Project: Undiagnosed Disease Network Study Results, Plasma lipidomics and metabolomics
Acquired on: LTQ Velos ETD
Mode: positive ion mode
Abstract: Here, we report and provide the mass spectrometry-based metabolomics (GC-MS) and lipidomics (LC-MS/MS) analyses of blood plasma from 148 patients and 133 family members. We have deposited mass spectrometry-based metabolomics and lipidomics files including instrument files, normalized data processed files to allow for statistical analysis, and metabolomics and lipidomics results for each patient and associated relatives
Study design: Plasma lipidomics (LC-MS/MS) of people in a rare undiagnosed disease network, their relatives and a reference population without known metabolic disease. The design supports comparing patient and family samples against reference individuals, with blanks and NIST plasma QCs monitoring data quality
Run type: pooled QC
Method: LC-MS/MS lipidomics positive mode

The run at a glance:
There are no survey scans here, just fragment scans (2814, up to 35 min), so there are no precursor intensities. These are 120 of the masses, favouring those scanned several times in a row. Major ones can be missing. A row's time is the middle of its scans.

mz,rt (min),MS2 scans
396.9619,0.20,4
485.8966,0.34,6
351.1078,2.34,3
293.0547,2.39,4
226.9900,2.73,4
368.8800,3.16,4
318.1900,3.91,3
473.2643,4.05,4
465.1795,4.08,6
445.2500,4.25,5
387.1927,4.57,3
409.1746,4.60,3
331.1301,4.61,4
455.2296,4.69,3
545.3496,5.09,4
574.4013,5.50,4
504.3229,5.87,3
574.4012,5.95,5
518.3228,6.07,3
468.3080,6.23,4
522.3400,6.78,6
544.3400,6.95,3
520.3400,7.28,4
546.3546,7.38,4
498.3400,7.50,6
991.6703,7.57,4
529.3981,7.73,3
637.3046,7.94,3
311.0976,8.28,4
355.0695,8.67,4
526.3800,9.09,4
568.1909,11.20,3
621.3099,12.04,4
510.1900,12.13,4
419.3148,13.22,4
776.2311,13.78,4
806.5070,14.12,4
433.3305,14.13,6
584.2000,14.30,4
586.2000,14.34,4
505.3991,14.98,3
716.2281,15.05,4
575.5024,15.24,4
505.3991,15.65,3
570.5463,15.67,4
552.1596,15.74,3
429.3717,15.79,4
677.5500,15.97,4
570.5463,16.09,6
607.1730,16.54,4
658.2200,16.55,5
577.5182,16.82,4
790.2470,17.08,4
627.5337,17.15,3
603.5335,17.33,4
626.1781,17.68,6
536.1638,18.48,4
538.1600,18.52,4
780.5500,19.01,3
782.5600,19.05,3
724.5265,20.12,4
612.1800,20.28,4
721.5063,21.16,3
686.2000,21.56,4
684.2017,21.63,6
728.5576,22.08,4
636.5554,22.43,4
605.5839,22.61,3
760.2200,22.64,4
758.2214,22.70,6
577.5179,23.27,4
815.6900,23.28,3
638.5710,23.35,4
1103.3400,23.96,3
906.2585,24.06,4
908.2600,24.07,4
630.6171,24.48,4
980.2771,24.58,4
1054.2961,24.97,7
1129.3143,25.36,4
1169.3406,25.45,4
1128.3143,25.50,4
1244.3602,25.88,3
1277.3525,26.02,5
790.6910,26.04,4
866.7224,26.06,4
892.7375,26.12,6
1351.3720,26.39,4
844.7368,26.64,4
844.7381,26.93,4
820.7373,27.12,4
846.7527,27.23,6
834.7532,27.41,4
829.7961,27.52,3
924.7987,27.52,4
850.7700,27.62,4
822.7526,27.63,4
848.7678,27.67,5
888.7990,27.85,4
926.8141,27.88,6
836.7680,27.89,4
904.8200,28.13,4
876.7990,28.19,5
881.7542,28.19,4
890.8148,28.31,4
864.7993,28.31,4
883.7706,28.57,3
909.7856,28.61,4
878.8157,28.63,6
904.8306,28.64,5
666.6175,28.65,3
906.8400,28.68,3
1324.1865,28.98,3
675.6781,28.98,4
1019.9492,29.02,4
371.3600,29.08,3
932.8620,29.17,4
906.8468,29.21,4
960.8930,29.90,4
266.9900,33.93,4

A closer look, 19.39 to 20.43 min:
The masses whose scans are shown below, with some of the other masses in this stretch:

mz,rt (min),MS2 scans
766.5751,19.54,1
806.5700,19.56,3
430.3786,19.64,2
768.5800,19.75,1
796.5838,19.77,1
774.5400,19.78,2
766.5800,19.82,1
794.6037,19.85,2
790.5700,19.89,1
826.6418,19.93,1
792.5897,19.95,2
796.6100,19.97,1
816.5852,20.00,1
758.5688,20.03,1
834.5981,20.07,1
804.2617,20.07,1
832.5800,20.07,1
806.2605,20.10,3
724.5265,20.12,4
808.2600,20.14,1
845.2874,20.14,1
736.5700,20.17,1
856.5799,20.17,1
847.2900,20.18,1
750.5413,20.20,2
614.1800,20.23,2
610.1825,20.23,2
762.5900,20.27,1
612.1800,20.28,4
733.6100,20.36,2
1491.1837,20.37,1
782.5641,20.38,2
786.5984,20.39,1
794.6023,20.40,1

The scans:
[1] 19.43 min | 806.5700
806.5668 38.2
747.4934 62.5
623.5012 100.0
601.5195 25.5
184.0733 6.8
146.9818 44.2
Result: Likely the lipid PC 36:3 (C44H82NO8P, [M+Na]+). (p = 0.84).
Peak formulas, by exact mass:
146.9818 C2H5NaO4P+
601.5195 C39H69O4+
747.4934 C41H73NaO8P+ (loss of C3H9N)
806.5668 C44H82NNaO8P+ (precursor)

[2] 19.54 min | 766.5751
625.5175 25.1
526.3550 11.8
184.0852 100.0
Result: Best ion formula, uncertain: C44H81NO7P+. This scan alone may not settle the call. (p = 0.68)

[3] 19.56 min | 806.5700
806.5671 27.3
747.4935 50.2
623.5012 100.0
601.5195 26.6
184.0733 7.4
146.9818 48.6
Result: Likely the lipid PC 36:3 (C44H82NO8P, [M+Na]+). (p = 0.84).
Peak formulas, by exact mass:
146.9818 C2H5NaO4P+
601.5195 C39H69O4+
747.4935 C41H73NaO8P+ (loss of C3H9N)
806.5671 C44H82NNaO8P+ (precursor)

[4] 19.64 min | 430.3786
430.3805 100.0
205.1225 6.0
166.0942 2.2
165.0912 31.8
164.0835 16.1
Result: Small ions: 165.0912 C10H13O2+. Tentative formulas, best first: C25H53NO2P+ 0.12. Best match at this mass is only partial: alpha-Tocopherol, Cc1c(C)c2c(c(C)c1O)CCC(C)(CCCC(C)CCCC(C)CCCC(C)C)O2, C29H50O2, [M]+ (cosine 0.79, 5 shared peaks).

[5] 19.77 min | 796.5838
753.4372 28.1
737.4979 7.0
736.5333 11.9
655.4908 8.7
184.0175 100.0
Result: Best ion formula, uncertain: C45H83NO8P+. This scan alone may not settle the call.

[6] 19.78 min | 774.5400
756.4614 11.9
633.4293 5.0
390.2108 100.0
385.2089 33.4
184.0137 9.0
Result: Composition C45H77NO7P+; not identified further. (p = 0.96). Likely class: Glycerophospholipids. This scan alone may not settle the call.
Peak formulas, by exact mass:
633.4293 C37H62O6P+

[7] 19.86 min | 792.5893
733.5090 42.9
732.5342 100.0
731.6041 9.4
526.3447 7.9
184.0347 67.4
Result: Best ion formula, uncertain: C46H83NO7P+.

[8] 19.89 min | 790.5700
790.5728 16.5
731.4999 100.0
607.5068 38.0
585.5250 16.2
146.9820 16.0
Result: Ion C44H82NNaO7P+, likely [M+Na]+ of C44H82NO7P; structure open. (p = 0.77). Likely class: Glycerophospholipids.
Peak formulas, by exact mass:
146.9820 C2H5NaO4P+
585.5250 C39H69O3+
731.4999 C41H73NaO7P+ (loss of C3H9N)
790.5728 C44H82NNaO7P+ (precursor)

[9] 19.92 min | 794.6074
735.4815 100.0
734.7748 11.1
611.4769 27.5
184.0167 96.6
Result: Best ion formula, uncertain: C46H85NO7P+. This scan alone may not settle the call.

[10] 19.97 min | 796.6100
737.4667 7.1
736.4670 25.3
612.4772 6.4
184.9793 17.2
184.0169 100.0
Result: Best ion formula, uncertain: C46H85NO7P+. What was isolated is the M+2 isotope of that ion.

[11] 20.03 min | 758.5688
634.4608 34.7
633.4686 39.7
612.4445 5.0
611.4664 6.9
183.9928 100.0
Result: Best ion formula, uncertain: C42H81NO8P+. (p = 0.61).
Peak formulas, by exact mass:
183.9928 C7H5O4P+•

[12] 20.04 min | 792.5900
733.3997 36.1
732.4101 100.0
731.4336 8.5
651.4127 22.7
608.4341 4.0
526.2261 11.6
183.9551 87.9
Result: Composition C46H83NO7P+; not identified further. Some main peaks are unassigned, so the spectrum may be mixed.

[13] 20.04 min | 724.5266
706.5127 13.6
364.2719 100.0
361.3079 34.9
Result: Best ion formula, uncertain: C41H75NO7P+. This scan alone may not settle the call.

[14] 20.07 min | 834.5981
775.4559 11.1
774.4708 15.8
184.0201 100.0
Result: Best ion formula, uncertain: C48H85NO8P+. This scan alone may not settle the call.

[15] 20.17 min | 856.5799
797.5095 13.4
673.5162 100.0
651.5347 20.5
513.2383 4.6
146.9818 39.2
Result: A weak lead: PC 40:6, C48H84NO8P, [M+Na]+. (p = 0.61).
Peak formulas, by exact mass:
146.9818 C2H5NaO4P+
513.2383 C27H39NaO6P+
797.5095 C45H75NaO8P+ (loss of C3H9N)

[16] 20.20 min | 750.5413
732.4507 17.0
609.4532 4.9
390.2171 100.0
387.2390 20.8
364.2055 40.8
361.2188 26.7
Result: Best ion formula, uncertain: C43H77NO7P+. (p = 0.79). Likely class: Glycerophospholipids. This scan alone may not settle the call.
Peak formulas, by exact mass:
364.2055 C27H26N+

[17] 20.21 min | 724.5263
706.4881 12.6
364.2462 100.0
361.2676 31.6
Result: Best ion formula, uncertain: C41H75NO7P+.

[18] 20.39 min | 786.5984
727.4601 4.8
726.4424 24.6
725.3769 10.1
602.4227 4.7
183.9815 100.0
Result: Best ion formula, uncertain: C44H85NO8P+. Some main peaks are unassigned, so the spectrum may be mixed.

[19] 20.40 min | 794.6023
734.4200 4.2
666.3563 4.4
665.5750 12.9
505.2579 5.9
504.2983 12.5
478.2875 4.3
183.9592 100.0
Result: Best ion formula, uncertain: C46H85NO7P+. This scan alone may not settle the call. Some main peaks are unassigned, so the spectrum may be mixed.

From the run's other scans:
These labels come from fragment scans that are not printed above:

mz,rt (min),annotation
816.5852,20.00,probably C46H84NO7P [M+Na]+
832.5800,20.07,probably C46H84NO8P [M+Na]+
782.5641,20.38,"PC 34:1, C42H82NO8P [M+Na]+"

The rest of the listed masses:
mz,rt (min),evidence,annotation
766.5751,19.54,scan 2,tentatively C44H81NO7P+
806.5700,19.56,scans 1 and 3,"likely PC 36:3, C44H82NO8P [M+Na]+"
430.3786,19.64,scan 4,no label
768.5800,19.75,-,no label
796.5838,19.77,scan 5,tentatively C45H83NO8P+
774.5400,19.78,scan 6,probably C45H77NO7P+
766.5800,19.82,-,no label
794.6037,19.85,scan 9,tentatively C46H85NO7P+
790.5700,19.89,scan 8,probably C44H82NO7P [M+Na]+
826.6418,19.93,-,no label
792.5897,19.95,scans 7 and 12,tentatively C46H83NO7P+
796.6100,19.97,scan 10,perhaps an isotope peak of C46H85NO7P+
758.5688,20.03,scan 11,tentatively C42H81NO8P+
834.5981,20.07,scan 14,tentatively C48H85NO8P+
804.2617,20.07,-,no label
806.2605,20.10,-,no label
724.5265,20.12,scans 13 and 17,tentatively C41H75NO7P+
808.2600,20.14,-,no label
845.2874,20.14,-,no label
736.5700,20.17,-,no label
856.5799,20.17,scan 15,"tentatively PC 40:6, C48H84NO8P [M+Na]+"
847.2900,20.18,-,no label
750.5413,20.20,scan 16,tentatively C43H77NO7P+
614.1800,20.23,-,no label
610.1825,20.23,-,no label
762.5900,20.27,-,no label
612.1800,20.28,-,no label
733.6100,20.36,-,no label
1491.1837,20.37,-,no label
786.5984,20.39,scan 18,tentatively C44H85NO8P+ (the spectrum may be mixed)
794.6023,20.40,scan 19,tentatively C46H85NO7P+ (the spectrum may be mixed)